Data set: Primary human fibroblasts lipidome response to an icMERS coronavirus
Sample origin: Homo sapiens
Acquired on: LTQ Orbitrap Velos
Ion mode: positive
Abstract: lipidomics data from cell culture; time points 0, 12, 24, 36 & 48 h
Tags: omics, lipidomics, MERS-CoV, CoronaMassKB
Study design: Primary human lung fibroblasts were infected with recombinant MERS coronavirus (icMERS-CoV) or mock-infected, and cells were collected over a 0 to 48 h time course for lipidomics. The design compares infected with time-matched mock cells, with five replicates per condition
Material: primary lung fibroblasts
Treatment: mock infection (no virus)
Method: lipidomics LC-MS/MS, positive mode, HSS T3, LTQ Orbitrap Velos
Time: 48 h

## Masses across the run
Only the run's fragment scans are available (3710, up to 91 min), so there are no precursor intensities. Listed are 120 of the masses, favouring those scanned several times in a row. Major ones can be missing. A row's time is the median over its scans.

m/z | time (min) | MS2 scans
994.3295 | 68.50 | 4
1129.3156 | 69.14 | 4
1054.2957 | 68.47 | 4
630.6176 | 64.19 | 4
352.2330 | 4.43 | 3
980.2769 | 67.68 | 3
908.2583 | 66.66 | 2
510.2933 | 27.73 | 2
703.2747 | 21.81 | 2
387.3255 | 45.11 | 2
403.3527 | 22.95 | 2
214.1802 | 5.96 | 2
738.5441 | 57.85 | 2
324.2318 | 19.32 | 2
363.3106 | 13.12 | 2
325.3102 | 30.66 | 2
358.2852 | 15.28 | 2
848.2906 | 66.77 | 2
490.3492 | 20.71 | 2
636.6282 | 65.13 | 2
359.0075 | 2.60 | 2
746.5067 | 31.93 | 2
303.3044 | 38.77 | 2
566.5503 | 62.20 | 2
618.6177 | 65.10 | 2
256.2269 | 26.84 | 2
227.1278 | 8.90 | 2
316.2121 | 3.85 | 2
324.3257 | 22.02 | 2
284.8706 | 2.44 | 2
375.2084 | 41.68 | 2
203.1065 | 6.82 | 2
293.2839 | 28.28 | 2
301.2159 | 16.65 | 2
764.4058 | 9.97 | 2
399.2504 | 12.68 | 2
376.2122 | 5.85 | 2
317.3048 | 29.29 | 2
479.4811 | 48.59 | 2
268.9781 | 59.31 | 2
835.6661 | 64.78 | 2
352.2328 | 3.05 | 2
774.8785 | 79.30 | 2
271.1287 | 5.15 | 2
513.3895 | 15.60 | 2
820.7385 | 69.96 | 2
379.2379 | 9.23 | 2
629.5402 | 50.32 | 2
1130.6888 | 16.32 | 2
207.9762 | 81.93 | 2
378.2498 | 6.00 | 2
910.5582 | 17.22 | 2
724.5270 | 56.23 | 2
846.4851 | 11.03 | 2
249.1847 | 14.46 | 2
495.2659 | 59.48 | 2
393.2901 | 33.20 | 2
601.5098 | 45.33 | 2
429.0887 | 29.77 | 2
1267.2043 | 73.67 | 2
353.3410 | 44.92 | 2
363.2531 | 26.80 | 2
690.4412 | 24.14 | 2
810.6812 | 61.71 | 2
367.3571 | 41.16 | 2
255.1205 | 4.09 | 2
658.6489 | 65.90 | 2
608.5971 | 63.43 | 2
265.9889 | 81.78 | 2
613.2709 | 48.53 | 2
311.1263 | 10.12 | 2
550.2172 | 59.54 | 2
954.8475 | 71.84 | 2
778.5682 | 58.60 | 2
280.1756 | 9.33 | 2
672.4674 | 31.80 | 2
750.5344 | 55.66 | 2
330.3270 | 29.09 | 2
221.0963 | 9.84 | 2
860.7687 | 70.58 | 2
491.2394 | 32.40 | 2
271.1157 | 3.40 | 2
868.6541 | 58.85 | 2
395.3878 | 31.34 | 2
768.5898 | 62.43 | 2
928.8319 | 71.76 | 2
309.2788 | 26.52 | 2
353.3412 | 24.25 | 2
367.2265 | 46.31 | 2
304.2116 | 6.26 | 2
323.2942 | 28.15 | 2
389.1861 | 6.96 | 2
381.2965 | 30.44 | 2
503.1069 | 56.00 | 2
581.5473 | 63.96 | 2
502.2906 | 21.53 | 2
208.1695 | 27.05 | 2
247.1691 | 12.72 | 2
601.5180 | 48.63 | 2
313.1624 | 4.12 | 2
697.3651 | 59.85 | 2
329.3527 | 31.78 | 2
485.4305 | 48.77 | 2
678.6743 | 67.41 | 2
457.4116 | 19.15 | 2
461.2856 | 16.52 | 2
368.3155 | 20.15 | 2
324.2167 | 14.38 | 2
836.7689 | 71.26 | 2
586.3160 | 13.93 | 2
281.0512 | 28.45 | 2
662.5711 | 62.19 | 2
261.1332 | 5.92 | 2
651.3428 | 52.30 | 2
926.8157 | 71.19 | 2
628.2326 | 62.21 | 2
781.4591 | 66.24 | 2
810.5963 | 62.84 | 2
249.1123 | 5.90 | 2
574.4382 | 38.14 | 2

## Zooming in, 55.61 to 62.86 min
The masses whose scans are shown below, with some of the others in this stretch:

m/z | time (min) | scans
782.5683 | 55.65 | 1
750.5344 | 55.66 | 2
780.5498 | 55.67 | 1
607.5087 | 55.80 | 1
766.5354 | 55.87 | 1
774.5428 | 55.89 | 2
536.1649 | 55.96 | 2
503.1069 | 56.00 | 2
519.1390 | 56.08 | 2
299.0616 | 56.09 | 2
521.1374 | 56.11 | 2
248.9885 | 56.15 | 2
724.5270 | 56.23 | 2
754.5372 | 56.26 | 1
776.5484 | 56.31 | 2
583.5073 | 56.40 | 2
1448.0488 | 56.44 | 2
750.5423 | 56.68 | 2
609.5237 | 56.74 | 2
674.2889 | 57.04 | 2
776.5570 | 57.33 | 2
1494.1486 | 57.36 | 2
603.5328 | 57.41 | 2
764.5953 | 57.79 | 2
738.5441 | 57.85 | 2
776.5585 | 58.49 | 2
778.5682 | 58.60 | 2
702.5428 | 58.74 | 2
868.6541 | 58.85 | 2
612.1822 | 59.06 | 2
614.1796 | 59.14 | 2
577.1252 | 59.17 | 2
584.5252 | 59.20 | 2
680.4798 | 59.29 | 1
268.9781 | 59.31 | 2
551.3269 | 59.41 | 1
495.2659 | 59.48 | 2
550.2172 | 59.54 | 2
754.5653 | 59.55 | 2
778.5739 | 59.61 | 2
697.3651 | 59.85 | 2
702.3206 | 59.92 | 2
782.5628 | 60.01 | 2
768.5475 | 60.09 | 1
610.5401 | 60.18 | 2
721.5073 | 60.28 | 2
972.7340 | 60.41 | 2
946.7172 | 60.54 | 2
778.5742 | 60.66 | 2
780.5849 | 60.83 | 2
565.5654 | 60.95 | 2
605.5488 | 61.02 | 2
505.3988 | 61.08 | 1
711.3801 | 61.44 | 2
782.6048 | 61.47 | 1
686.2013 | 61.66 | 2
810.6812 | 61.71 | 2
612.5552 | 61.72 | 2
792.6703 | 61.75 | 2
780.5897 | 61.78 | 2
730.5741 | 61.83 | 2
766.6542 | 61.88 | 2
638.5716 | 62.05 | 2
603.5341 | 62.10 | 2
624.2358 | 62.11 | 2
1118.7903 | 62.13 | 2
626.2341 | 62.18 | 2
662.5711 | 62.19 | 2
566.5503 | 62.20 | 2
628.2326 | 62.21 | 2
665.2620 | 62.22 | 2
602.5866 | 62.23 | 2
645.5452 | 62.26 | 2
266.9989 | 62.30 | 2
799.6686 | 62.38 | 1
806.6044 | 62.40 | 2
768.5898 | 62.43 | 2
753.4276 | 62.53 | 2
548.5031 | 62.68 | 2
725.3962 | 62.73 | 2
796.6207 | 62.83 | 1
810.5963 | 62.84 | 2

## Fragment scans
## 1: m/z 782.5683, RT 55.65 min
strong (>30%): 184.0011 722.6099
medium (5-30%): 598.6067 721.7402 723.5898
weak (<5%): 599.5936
Ion formula probably C44H81NO8P+. (p = 0.60)

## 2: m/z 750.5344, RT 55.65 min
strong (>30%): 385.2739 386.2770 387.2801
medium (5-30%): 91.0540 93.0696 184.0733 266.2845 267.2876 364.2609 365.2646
Fragments with one fitting formula: 93.0696 C7H9+, 91.0540 C7H7+. No confident formula. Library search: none.

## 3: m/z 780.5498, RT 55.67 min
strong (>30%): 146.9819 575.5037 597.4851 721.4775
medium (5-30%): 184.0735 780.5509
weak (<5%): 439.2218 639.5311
C42H80NNaO8P+; most likely C42H80NO8P as [M+Na]+. No structure assigned. (p = 0.96) Class: Glycerophospholipids.

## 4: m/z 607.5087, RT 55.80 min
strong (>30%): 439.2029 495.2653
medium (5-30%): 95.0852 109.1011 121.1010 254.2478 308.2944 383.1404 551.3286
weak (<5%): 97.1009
Fragments with one fitting formula: 121.1010 C9H13+, 109.1011 C8H13+, 95.0852 C7H11+. No confident formula. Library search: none.

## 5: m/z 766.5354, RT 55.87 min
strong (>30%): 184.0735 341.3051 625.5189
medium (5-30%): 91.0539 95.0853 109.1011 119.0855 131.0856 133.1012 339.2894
The ion is C43H77NO8P+. (p = 1.00)

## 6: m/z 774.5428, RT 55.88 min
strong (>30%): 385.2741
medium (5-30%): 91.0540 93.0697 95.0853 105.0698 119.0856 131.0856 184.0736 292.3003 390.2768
Lipid PE O-40:8 (C45H76NO7P, [M+H]+), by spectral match.

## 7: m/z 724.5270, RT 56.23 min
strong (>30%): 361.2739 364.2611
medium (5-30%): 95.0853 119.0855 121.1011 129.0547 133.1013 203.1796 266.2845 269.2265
The ion is C41H75NO7P+. (p = 1.00) Class: Glycerophospholipids.

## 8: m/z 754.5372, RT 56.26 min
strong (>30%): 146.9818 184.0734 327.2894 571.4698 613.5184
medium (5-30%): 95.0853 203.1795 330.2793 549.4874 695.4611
The ion is C42H77NO8P+. (p = 1.00) Class: Glycerophospholipids.

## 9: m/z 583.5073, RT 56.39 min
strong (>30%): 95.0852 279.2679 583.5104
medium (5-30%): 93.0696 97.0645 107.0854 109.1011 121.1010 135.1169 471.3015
Ion formula probably C39H67O3+. (p = 0.51)

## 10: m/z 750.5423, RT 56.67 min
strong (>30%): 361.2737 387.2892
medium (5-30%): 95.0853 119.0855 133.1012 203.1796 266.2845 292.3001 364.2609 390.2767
The ion is C43H77NO7P+. (p = 1.00) Class: Glycerophospholipids.

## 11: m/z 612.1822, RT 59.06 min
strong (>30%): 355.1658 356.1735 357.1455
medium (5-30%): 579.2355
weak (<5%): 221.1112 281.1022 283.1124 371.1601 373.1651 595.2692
Tentative formulas, best first: C29H30N3O12+, score 0.15. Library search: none.

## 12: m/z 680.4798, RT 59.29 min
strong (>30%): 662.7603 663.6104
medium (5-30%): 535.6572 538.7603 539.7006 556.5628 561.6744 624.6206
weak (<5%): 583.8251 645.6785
Ion formula probably C42H67NO4P+. Another ion of the same compound would help confirm this. Much of the strong signal is not assigned to this ion.

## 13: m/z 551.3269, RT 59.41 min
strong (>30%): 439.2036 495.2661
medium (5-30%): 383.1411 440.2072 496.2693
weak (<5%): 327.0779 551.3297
C34H48O4P+; most likely C34H47O4P as [M+H]+. No structure assigned. (p = 0.74).
Candidates for C34H47O4P [M+H]+, with the chance of each:
- 0.14 bis(2,4-ditert-butylphenyl) phenyl phosphate, CC(C)(C)c1ccc(OP(=O)(Oc2ccccc2)Oc2ccc(C(C)(C)C)cc2C(C)(C)C)c(C(C)(C)C)c1
- 0.03 CC(C)(C)c1ccc(OP(=O)(Oc2ccc(C(C)(C)C)cc2)Oc2ccc(C(C)(C)C)cc2C(C)(C)C)cc1 (in silico)
- 0.83 none of these

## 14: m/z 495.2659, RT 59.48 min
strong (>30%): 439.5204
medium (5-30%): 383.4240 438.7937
The ion is C30H40O4P+. A better scan would help confirm this. Much of the strong signal is not assigned to this ion.

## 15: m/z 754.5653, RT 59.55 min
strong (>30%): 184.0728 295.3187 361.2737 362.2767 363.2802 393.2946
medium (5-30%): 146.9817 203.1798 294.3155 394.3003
No confident formula. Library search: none.

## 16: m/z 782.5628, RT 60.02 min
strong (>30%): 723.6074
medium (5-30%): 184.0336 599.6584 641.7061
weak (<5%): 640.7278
The ion is C42H82NNaO8P+. A better scan would help confirm this. Much of the strong signal is not assigned to this ion.

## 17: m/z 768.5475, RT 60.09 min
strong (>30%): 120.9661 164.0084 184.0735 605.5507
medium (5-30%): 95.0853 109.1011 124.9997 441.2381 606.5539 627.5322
Ion formula probably C41H80NNaO8P+. A better scan would help confirm this. (p = 0.75)

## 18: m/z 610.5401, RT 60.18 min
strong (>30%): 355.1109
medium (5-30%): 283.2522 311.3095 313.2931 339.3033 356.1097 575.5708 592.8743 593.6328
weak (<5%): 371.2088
Reads as siloxane background ion. A better scan would help confirm this. (p = 0.93)

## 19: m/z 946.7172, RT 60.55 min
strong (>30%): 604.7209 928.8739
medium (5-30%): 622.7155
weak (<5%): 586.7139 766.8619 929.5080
The ion is C52H100NO13+. A better scan would help confirm this. Much of the strong signal is not assigned to this ion.

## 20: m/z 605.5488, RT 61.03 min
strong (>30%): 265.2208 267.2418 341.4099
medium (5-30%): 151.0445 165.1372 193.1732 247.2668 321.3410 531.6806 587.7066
The ion is C39H73O4+. A better scan would help confirm this.

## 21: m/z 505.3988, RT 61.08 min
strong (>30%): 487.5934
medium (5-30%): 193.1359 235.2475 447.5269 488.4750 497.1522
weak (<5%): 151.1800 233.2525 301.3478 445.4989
Ion formula probably C30H53N2O4+. A better scan would help confirm this.

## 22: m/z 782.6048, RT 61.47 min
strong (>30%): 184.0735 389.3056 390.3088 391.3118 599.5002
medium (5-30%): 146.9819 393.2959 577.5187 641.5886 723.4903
Ion formula probably C45H85NO7P+. A better scan would help confirm this. (p = 0.77)

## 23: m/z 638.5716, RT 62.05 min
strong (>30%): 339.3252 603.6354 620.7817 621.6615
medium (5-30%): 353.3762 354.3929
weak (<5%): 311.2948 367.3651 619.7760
Ion formula probably C39H76NO5+.

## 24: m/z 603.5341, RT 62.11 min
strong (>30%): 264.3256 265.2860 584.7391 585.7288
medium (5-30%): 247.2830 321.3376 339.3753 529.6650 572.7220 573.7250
The ion is C39H71O4+. A better scan would help confirm this. Much of the strong signal is not assigned to this ion.

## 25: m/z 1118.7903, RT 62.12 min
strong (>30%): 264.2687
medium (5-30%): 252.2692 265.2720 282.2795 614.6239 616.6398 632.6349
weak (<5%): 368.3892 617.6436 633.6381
Tentatively CCCCCCCCCCCCCC=CC(O)C(COC1OC(CO)C(OC2OC(CO)C(OC3OC(CO)C(O)C(O)C3O)C(O)C2O)C(O)C1O)NC(=O)CCCCCCCCCCCCCCCCCCCCCCC or a related isomer (C60H113NO18, [M+H-H2O]+). (p = 0.53).
Candidates for C60H113NO18 [M+H-H2O]+, with the chance of each:
- 0.25 CCCCCCCCCCCCCC=CC(O)C(COC1OC(CO)C(OC2OC(CO)C(OC3OC(CO)C(O)C(O)C3O)C(O)C2O)C(O)C1O)NC(=O)CCCCCCCCCCCCCCCCCCCCCCC
- 0.07 CCCCCCCCCCCCCC=CC(O)C(COC1OC(CO)C(O)C(OC2OC(CO)C(O)C(O)C2O)C1OC1OC(CO)C(O)C(O)C1O)NC(=O)CCCCCCCCCCCCCCCCCCCCCCC
- 0.06 CCCCCCCCCCCCCC=CC(O)C(COC1OC(COC2OC(CO)C(OC3OC(CO)C(O)C(O)C3O)C(O)C2O)C(O)C(O)C1O)NC(=O)CCCCCCCCCCCCCCCCCCCCCCC
- 0.06 iGb3Cer d18:1/24:0, CCCCCCCCCCCCCC=CC(O)C(COC1OC(CO)C(OC2OC(CO)C(O)C(OC3OC(CO)C(O)C(O)C3O)C2O)C(O)C1O)NC(=O)CCCCCCCCCCCCCCCCCCCCCCC
- 0.56 none of these

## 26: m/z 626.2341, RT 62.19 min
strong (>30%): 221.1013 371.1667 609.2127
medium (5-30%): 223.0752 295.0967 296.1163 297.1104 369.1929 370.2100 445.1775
Reads as siloxane background ion. A better scan would help confirm this. (p = 0.93)

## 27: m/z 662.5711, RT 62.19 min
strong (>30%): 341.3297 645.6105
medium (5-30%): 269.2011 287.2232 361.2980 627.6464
The ion is C41H76NO5+. A better scan would help confirm this. Much of the strong signal is not assigned to this ion.

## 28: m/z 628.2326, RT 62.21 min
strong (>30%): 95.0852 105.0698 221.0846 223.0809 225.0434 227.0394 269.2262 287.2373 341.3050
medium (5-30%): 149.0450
Fragments with one fitting formula: 105.0698 C8H9+, 95.0852 C7H11+. No confident formula. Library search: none.

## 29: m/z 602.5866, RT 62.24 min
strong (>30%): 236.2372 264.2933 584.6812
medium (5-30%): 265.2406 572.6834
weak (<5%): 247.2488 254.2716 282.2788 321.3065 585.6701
Ion formula probably C40H76NO2+. A better scan would help confirm this. Much of the strong signal is not assigned to this ion.

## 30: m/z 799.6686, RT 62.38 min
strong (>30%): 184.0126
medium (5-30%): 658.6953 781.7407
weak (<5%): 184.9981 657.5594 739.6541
Likely the lipid PE-Cer 44:2;O2 (C46H91N2O6P, [M+H]+). A better scan would help confirm this. (p = 0.87)

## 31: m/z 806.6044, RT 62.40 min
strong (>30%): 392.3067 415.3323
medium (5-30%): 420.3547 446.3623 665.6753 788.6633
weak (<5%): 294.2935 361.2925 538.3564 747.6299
The ion is C47H85NO7P+. A better scan would help confirm this. (p = 0.97)

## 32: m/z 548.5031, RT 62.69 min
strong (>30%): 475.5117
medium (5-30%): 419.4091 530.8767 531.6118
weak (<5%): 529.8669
Ion formula probably C35H66NO3+. A better scan would help confirm this. (p = 0.74)

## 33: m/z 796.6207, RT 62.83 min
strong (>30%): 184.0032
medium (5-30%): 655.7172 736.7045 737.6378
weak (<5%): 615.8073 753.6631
C46H87NO7P+; most likely C46H88NO8P as [M+H-H2O]+. No structure assigned. (p = 0.72)

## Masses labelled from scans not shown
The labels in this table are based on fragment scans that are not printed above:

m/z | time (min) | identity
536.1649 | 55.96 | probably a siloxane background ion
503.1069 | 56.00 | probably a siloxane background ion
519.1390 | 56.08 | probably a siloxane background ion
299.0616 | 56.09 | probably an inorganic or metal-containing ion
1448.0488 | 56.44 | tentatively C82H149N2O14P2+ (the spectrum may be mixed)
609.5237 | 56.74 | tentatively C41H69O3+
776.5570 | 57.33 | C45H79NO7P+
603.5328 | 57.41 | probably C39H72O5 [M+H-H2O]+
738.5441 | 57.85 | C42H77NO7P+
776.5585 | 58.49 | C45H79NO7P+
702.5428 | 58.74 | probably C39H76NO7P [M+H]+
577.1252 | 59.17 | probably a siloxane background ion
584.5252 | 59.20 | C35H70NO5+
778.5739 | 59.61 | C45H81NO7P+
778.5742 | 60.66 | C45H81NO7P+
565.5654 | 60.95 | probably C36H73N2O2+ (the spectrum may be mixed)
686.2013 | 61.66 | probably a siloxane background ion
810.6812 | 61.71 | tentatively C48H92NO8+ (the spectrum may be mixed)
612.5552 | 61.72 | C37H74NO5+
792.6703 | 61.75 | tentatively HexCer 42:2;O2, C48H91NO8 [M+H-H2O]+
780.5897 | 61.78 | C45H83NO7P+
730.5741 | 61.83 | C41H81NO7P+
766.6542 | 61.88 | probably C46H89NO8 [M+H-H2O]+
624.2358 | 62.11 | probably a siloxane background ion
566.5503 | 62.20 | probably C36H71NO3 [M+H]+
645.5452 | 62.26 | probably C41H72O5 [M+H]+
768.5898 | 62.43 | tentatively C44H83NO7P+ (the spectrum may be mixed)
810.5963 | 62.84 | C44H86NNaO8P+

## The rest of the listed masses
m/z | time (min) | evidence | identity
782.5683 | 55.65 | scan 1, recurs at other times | tentatively C44H81NO8P+ (perhaps background, or a peak's tail)
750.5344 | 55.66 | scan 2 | unknown
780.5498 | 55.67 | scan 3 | probably C42H80NO8P [M+Na]+
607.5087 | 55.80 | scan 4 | unknown
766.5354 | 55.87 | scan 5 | C43H77NO8P+
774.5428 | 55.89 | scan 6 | putatively PE O-40:8, C45H76NO7P [M+H]+
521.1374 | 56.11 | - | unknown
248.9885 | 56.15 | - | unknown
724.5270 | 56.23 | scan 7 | C41H75NO7P+
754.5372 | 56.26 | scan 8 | C42H77NO8P+
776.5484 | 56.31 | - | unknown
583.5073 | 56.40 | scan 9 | tentatively C39H67O3+
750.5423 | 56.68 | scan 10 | C43H77NO7P+
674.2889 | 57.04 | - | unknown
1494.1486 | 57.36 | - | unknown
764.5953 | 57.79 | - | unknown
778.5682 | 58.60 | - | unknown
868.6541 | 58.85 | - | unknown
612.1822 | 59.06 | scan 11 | unknown
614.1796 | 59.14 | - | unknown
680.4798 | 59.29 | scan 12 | tentatively C42H67NO4P+ (the spectrum may be mixed)
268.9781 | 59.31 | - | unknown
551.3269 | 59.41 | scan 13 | probably C34H47O4P [M+H]+
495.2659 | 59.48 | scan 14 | probably C30H40O4P+ (the spectrum may be mixed)
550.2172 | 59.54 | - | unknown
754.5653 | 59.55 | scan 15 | unknown
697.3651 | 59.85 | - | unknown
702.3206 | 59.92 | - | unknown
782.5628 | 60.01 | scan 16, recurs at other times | probably C42H82NNaO8P+ (the spectrum may be mixed) (perhaps background, or a peak's tail)
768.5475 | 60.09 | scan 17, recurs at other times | tentatively C41H80NNaO8P+ (perhaps background, or a peak's tail)
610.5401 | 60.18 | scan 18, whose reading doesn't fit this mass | unknown
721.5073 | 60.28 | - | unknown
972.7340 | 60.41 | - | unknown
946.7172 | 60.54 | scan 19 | probably C52H100NO13+ (the spectrum may be mixed)
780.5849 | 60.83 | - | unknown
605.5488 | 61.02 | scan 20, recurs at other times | probably C39H73O4+ (perhaps background, or a peak's tail)
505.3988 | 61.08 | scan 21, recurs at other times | tentatively C30H53N2O4+ (perhaps background, or a peak's tail)
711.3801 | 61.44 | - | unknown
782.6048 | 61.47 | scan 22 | tentatively C45H85NO7P+
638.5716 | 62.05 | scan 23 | tentatively C39H76NO5+
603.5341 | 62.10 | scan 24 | probably C39H71O4+ (the spectrum may be mixed)
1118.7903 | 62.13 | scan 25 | tentatively CCCCCCCCCCCCCC=CC(O)C(COC1OC(CO)C(OC2OC(CO)C(OC3OC(CO)C(O)C(O)C3O)C(O)C2O)C(O)C1O)NC(=O)CCCCCCCCCCCCCCCCCCCCCCC or an isomer, C60H113NO18 [M+H-H2O]+
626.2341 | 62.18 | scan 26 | probably a siloxane background ion
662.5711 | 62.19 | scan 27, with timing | probably [M+NH4]+ of the molecule that gives 645.5452 (C41H72O5)
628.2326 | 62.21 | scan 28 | unknown
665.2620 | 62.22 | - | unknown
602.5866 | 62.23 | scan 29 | tentatively C40H76NO2+ (the spectrum may be mixed)
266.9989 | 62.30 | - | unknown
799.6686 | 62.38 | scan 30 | likely PE-Cer 44:2;O2, C46H91N2O6P [M+H]+
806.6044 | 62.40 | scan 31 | probably C47H85NO7P+
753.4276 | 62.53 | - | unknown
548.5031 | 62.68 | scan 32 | tentatively C35H66NO3+
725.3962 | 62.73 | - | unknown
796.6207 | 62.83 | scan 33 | probably C46H88NO8P [M+H-H2O]+

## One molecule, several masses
- At 62.26 min, 2 masses probably come from one molecule, C41H72O5: 645.5452 [M+H]+ and 662.5711 [M+NH4]+.